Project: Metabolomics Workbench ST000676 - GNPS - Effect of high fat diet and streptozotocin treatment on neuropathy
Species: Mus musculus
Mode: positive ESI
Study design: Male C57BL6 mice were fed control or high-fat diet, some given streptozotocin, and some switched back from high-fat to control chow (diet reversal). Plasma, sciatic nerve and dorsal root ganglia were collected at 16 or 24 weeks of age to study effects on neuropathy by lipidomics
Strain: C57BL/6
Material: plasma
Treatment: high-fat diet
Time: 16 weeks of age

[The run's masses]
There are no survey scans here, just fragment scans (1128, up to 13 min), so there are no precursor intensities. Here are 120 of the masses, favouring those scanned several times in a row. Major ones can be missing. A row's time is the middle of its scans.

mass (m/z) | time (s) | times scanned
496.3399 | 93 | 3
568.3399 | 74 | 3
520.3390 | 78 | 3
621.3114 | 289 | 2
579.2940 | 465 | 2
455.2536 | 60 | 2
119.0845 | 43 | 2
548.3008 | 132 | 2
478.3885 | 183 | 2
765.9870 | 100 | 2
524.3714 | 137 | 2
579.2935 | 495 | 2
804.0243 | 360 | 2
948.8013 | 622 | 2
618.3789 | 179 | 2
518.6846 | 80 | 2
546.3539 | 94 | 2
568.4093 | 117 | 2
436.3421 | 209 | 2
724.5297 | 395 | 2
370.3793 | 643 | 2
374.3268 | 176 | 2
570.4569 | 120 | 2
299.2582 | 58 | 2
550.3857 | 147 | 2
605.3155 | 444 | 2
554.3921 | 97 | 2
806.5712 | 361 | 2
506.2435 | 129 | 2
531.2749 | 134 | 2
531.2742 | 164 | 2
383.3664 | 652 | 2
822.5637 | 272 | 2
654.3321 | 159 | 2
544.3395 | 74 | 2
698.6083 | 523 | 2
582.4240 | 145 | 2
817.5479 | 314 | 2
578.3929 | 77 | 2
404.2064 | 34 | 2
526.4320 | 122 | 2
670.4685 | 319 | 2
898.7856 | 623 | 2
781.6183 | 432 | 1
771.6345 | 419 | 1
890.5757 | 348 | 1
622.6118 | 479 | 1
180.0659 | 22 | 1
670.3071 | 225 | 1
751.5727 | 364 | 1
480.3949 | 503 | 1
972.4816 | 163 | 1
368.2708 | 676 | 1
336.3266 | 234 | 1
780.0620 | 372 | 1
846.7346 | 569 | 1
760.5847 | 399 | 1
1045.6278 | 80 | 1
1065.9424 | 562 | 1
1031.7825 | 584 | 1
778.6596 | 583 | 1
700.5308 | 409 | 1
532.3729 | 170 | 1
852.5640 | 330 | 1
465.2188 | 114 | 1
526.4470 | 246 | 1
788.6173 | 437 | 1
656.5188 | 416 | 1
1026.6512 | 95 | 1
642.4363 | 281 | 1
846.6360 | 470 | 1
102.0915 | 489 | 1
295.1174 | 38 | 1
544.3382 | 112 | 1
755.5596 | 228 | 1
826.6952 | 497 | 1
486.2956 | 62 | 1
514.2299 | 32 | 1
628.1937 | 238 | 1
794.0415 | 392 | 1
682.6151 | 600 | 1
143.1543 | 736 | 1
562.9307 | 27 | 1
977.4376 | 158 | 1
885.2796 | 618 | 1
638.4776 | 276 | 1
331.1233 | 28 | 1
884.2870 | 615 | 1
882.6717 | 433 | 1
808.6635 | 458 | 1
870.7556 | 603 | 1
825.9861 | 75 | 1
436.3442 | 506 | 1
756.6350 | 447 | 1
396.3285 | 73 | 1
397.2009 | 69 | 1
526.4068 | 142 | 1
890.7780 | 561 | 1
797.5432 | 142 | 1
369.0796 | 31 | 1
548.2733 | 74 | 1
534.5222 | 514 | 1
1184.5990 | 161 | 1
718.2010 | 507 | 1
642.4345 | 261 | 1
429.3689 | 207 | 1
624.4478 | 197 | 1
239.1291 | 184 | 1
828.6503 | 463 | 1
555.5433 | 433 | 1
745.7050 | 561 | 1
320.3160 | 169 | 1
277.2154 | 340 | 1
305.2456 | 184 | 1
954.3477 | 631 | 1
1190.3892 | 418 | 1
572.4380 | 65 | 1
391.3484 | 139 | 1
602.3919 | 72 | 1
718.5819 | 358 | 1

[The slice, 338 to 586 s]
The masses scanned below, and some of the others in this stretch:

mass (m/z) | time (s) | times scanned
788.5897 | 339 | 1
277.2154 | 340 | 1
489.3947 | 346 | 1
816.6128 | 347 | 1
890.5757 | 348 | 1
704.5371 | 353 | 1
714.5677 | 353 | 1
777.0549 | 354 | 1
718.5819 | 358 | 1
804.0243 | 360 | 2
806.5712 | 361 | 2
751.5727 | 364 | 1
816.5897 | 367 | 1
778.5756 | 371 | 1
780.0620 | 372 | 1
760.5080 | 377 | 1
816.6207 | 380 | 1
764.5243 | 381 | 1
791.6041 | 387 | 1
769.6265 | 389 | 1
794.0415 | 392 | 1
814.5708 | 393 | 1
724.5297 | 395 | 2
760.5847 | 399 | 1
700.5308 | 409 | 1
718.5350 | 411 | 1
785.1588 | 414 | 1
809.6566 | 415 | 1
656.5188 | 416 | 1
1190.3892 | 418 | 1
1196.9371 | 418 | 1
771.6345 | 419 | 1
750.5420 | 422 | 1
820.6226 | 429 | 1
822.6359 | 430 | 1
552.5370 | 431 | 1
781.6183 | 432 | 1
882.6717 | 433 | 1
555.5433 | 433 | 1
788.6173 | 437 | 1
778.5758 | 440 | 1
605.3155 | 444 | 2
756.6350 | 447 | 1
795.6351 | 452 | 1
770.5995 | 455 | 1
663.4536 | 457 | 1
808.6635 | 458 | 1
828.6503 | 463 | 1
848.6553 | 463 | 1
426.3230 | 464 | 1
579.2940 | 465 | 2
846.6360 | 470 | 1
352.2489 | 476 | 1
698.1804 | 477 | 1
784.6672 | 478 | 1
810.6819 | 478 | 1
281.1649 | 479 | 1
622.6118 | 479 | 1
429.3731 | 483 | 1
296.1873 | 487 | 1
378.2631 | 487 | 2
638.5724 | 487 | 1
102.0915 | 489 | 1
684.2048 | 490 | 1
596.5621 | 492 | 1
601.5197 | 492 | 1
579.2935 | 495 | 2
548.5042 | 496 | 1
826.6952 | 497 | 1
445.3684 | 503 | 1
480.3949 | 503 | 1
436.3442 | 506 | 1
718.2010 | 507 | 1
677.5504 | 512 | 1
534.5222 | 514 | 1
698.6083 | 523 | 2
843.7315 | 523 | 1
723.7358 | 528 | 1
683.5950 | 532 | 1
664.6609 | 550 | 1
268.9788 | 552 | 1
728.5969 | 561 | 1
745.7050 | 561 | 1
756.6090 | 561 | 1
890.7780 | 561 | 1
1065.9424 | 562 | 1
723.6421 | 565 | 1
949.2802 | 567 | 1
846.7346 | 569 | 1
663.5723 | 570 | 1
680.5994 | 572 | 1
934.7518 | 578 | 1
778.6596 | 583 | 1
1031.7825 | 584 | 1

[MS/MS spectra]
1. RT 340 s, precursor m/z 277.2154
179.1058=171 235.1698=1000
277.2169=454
Likely formula C18H28O2 ([M+H]+, ion C18H29O2+).
Assigned peaks:
  179.1058: C11H15O2+ loss of C7H14
  235.1698: C15H23O2+ loss of C3H6
  277.2169: precursor

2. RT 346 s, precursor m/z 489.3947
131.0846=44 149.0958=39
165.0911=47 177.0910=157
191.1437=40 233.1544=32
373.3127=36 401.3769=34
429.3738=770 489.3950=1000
Ion formula C31H53O4+; adduct and structure open.
Assigned peaks:
  131.0846: C10H11+
  149.0958: C10H13O+
  165.0911: C10H13O2+
  177.0910: C11H13O2+
  191.1437: C13H19O+
  233.1544: C15H21O2+
  401.3769: C28H49O+ loss of C3H4O3
  429.3738: C29H49O2+ loss of C2H4O2
  489.3950: precursor

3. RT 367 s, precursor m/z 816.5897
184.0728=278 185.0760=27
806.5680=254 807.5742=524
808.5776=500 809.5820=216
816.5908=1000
Lipid: PC O-40:8 (C48H82NO7P, [M+H]+). Only the total of carbons and double bonds is known.
Assigned peaks:
  184.0728: C5H15NO4P+
  816.5908: precursor

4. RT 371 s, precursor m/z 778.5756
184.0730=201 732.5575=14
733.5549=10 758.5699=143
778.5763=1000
Ion formula probably C45H81NO7P+. Likely class: Glycerophospholipids.
Assigned peaks:
  184.0730: C5H15NO4P+
  733.5549: C44H78O6P+ loss of CH3NO
  778.5763: precursor

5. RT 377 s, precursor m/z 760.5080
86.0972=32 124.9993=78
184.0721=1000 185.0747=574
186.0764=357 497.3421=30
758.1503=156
[M+H]+ of PS 34:2, C40H74NO10P.
Assigned peaks:
  124.9993: C2H6O4P+
  184.0721: C5H15NO4P+
  186.0764: C8H12NO4+

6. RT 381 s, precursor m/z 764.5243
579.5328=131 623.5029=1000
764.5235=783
Ion formula C43H75NO8P+; adduct and structure open. Likely class: Glycerophospholipids.
Assigned peaks:
  579.5328: C37H71O4+
  623.5029: C41H67O4+
  764.5235: precursor

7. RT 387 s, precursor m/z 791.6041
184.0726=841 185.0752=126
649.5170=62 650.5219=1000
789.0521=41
Ion formula probably C46H84N2O6P+. Another ion of the same compound would help confirm this.

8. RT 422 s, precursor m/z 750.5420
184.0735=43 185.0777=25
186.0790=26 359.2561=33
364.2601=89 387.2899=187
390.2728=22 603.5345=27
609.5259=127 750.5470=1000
Ion formula C43H77NO7P+; adduct and structure open. Likely class: Glycerophospholipids.
Assigned peaks:
  184.0735: C5H15NO4P+
  359.2561: C23H35O3+
  364.2601: C18H39NO4P+
  387.2899: C25H39O3+
  603.5345: C39H71O4+
  609.5259: C41H69O3+
  750.5470: precursor

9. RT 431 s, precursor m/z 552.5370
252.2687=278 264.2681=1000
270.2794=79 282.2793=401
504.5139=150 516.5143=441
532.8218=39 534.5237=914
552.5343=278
Lipid: Cer 18:1;O2/17:0 (C35H69NO3, [M+H]+). Double-bond positions are not determined.
Assigned peaks:
  252.2687: C17H34N+
  264.2681: C18H34N+
  270.2794: C17H36NO+
  282.2793: C18H36NO+
  504.5139: C34H66NO+ loss of CH4O2
  516.5143: C35H66NO+ loss of 2 H2O
  534.5237: C35H68NO2+ loss of H2O
  552.5343: precursor

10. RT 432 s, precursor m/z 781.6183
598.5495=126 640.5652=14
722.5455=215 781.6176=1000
Likely formula C43H87N2O6P ([M+Na]+, ion C43H87N2NaO6P+). Likely class: Sphingolipids.
Assigned peaks:
  722.5455: C40H78NNaO6P+ loss of C3H9N
  781.6176: precursor

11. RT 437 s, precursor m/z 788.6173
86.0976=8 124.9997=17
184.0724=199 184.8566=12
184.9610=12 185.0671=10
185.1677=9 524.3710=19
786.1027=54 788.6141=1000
PC 36:1, C44H86NO8P, [M+H]+; phosphatidylcholine by its class-specific fragments. Sum composition; the individual chains are not resolved.
Assigned peaks:
  124.9997: C2H6O4P+
  184.0724: C5H15NO4P+
  524.3710: C26H55NO7P+
  788.6141: precursor

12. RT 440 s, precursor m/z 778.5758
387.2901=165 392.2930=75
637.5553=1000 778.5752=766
Ion formula C45H81NO7P+; adduct and structure open. Likely class: Glycerophospholipids.
Assigned peaks:
  387.2901: C25H39O3+
  637.5553: C43H73O3+
  778.5752: precursor

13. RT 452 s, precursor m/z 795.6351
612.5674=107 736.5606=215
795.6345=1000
Likely formula C44H89N2O6P ([M+Na]+, ion C44H89N2NaO6P+). Likely class: Sphingolipids.
Assigned peaks:
  736.5606: C41H80NNaO6P+ loss of C3H9N
  795.6345: precursor

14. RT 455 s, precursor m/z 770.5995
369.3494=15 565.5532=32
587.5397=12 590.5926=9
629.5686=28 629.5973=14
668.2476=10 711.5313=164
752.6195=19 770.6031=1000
A weak lead: PC O-34:0, C42H86NO7P, [M+Na]+. A better scan would help confirm this.
Assigned peaks:
  565.5532: C37H73O3+
  629.5973: C39H82O3P+
  711.5313: C39H77NaO7P+ loss of C3H9N
  770.6031: precursor

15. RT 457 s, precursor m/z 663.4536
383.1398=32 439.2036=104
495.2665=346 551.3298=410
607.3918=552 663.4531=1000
[M+H]+, C42H63O4P, CC(C)(C)c1ccc(OP(=O)(Oc2ccc(C(C)(C)C)cc2C(C)(C)C)Oc2ccc(C(C)(C)C)cc2C(C)(C)C)c(C(C)(C)C)c1, Tris(2,4-di-tert-butylphenyl)phosphate [level 2].
Assigned peaks:
  383.1398: C22H24O4P+
  439.2036: C26H32O4P+
  495.2665: C30H40O4P+
  551.3298: C34H48O4P+
  607.3918: C38H56O4P+ loss of C4H8
  663.4531: precursor

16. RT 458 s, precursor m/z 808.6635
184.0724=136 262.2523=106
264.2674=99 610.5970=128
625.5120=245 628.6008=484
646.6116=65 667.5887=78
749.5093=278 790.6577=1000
Likely formula C48H89NO8 ([M+H]+, ion C48H90NO8+).
Assigned peaks:
  262.2523: C18H32N+
  264.2674: C18H34N+
  628.6008: C42H78NO2+
  646.6116: C42H80NO3+
  667.5887: C41H79O6+
  790.6577: C48H88NO7+ loss of H2O

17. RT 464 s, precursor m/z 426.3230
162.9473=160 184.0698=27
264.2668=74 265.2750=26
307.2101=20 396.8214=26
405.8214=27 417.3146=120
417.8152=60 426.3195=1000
No confident match or formula.

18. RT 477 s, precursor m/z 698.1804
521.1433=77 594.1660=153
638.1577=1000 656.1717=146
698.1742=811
Precursor loses C2H2O to 656.1717, C2H4O2 to 638.1577.

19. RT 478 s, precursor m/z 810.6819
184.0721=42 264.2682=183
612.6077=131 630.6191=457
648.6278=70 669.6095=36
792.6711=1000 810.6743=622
C48H91NO8, [M+H]+: HexCer 18:1;O2/24:1 or an isomer (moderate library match). Double-bond positions are not determined.
Assigned peaks:
  264.2682: C18H34N+
  612.6077: C42H78NO+
  630.6191: C42H80NO2+
  792.6711: C48H90NO7+ loss of H2O
  810.6743: precursor

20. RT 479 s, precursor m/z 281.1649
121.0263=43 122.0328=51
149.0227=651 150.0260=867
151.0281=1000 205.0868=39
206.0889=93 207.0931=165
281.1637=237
Ion formula probably C16H23O4+. What was isolated is the M+2 isotope of that ion.

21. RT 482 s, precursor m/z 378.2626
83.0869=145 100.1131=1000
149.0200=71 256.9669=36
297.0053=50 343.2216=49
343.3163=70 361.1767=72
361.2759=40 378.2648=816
Likely formula C22H35NO4 ([M+H]+, ion C22H36NO4+). Likely class: Benzene and substituted derivatives. A better scan would help confirm this.
Assigned peaks:
  100.1131: C6H14N+
  378.2648: precursor

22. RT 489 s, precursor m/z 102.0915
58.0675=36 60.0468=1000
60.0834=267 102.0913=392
Ion formula probably C5H12NO+.

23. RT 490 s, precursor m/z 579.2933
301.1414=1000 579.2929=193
Ion formula probably C32H44NaO8+.

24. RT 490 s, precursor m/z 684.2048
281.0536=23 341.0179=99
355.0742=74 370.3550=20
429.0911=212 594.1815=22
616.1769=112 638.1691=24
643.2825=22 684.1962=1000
Likely siloxane background ion. A better scan would help confirm this.

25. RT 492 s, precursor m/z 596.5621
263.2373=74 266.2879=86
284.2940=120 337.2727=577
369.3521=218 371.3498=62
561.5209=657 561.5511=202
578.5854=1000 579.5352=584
Ion formula C37H74NO4+; adduct and structure open.

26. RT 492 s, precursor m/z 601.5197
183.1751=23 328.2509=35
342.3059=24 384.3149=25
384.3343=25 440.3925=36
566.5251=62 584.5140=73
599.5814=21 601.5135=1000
Ion formula probably C37H70NaO4+.
Assigned peaks:
  183.1751: C12H23O+
  601.5135: precursor

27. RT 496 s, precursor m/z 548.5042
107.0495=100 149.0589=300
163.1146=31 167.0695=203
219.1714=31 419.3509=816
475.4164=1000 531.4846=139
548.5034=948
Likely Irganox 1076, CCCCCCCCCCCCCCCCCCOC(=O)CCc1cc(C(C)(C)C)c(O)c(C(C)(C)C)c1 or a close isomer (C35H62O3, [M+NH4]+).
Assigned peaks:
  107.0495: C7H7O+
  149.0589: C9H9O2+
  167.0695: C9H11O3+
  419.3509: C27H47O3+
  475.4164: C31H55O3+ loss of C4H11N
  548.5034: precursor

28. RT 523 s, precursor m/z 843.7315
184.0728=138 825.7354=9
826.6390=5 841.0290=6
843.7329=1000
Likely the lipid SM 44:1;O2 (C49H99N2O6P, [M+H]+).
Assigned peaks:
  184.0728: C5H15NO4P+
  843.7329: precursor

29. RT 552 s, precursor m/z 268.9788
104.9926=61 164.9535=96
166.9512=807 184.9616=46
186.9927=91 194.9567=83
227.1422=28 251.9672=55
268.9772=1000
Likely inorganic or metal-containing ion.

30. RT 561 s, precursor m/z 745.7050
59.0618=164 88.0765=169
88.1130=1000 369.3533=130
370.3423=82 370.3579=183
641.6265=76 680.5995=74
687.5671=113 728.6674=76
Small ions: 88.1130 C5H14N+, 88.0765 C4H10NO+.

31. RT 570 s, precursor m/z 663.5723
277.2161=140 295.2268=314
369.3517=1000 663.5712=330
Likely formula C45H74O3 ([M+H]+, ion C45H75O3+). Likely class: Steroids and steroid derivatives.
Candidates for C45H74O3 [M+H]+, with the chance of each:
  CCCCCc1oc(CCCCCCC(=O)OC2CCC3(C)C(=CCC4C3CCC3(C)C(C(C)CCCC(C)C)CCC43)C2)c(C)c1C (14%)
  none of these (86%)
Assigned peaks:
  277.2161: C18H29O2+
  295.2268: C18H31O3+
  369.3517: C27H45+
  663.5712: precursor

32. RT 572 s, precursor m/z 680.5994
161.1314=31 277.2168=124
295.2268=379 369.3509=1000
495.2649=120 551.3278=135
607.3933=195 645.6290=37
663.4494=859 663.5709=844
Comes out with scan 31, and together they fit one molecule, C45H74O3, as [M+H]+ there and [M+NH4]+ here. So this ion is probably C45H78NO3+.
Assigned peaks:
  277.2168: C18H29O2+
  295.2268: C18H31O3+
  369.3509: C27H45+
  663.5709: C45H75O3+ loss of NH3

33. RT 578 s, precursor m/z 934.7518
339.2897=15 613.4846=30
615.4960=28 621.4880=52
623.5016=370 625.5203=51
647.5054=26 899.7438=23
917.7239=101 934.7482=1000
Likely formula C59H96O7 ([M+NH4]+, ion C59H100NO7+).
Assigned peaks:
  339.2897: C21H39O3+
  613.4846: C39H65O5+
  615.4960: C39H67O5+
  621.4880: C41H65O4+
  623.5016: C41H67O4+
  625.5203: C41H69O4+
  647.5054: C43H67O4+
  917.7239: C59H97O7+ loss of NH3
  934.7482: precursor

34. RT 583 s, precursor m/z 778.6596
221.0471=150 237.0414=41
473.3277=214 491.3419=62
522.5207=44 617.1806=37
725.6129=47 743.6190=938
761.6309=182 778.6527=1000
Precursor loses NH3 to 761.6309, H2O + NH3 to 743.6190.

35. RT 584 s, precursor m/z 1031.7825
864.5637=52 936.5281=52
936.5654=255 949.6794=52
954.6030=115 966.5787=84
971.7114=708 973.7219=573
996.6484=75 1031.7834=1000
Ion formula probably C67H103N2O6+. Another ion of the same compound would help confirm this.
Assigned peaks:
  971.7114: C65H95O6+ loss of C2H8N2
  973.7219: C65H97O6+ loss of C2H6N2
  1031.7834: precursor

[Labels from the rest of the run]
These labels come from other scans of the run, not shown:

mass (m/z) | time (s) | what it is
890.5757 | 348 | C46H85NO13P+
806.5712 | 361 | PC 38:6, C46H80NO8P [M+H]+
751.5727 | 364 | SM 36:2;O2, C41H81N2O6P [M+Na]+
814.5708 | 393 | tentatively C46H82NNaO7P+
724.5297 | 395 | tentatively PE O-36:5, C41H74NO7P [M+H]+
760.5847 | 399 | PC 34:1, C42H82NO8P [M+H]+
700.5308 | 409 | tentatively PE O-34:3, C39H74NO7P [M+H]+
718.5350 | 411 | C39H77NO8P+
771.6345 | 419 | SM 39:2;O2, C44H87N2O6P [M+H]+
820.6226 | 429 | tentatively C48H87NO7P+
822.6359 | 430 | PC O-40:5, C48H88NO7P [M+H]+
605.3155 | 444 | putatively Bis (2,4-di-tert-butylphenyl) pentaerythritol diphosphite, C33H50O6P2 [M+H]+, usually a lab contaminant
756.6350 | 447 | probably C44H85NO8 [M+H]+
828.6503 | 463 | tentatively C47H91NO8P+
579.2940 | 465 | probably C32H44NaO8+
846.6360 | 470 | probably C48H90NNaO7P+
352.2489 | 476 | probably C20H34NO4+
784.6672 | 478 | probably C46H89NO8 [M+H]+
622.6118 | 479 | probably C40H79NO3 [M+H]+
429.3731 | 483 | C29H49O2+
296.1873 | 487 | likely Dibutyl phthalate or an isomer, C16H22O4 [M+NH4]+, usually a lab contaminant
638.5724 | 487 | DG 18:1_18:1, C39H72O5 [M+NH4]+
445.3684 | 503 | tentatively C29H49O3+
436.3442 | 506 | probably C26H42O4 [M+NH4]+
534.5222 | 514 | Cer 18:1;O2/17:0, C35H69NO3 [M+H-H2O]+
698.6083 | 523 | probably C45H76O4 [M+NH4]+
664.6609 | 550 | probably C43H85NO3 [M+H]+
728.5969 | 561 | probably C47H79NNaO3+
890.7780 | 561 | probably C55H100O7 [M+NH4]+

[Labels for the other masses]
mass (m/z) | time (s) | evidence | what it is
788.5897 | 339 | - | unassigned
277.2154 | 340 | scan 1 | probably C18H28O2 [M+H]+
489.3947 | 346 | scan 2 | C31H53O4+
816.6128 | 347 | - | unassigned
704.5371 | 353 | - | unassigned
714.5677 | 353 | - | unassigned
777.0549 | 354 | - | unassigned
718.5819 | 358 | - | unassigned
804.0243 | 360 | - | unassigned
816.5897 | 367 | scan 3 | PC O-40:8, C48H82NO7P [M+H]+
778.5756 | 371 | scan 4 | tentatively C45H81NO7P+
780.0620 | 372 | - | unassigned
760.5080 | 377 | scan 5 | PS 34:2, C40H74NO10P [M+H]+
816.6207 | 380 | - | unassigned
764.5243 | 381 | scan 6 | C43H75NO8P+
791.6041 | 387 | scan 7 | tentatively C46H84N2O6P+
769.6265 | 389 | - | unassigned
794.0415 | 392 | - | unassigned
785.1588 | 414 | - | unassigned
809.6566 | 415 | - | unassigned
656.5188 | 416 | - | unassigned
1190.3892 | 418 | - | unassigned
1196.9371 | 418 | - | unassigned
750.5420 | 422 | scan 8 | C43H77NO7P+
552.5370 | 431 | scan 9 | Cer 18:1;O2/17:0, C35H69NO3 [M+H]+
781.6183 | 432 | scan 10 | probably C43H87N2O6P [M+Na]+
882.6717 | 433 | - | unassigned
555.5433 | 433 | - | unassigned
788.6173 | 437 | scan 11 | PC 36:1, C44H86NO8P [M+H]+
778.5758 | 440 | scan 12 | C45H81NO7P+
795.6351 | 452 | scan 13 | probably C44H89N2O6P [M+Na]+
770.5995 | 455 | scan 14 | tentatively PC O-34:0, C42H86NO7P [M+Na]+
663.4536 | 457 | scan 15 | putatively Tris(2,4-di-tert-butylphenyl)phosphate, C42H63O4P [M+H]+, usually a lab contaminant
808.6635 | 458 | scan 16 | probably C48H89NO8 [M+H]+
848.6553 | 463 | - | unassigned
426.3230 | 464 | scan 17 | unassigned
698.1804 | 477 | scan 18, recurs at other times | unassigned (perhaps background, or a peak's tail)
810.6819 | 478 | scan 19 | tentatively HexCer 18:1;O2/24:1 or an isomer, C48H91NO8 [M+H]+
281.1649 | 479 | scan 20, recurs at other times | perhaps an isotope peak of C16H23O4+ (perhaps background, or a peak's tail)
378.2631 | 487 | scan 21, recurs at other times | probably C22H35NO4 [M+H]+ (perhaps background, or a peak's tail)
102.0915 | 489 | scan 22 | tentatively C5H12NO+
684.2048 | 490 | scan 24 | probably a siloxane background ion
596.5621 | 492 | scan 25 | probably C37H74NO4+
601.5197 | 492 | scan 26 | tentatively C37H70NaO4+
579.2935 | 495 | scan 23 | tentatively C32H44NaO8+
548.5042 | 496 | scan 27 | likely Irganox 1076 or an isomer, C35H62O3 [M+NH4]+, usually a lab contaminant
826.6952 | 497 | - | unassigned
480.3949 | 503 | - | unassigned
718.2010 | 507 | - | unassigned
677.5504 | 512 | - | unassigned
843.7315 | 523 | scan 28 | likely SM 44:1;O2, C49H99N2O6P [M+H]+
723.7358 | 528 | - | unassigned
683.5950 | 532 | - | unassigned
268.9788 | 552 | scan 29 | probably an inorganic or metal-containing ion
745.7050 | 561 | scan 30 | unassigned
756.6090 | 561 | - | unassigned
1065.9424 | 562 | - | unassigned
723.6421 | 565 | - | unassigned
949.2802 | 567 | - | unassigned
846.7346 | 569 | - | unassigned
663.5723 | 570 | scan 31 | probably C45H74O3 [M+H]+
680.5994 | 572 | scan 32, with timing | probably [M+NH4]+ of the molecule that gives 663.5723 (C45H74O3)
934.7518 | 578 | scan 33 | probably C59H96O7 [M+NH4]+
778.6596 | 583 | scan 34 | unassigned
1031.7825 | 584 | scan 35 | tentatively C67H103N2O6+

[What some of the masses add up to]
- At 570 s, 2 masses probably come from one molecule, C45H74O3: 663.5723 [M+H]+ and 680.5994 [M+NH4]+.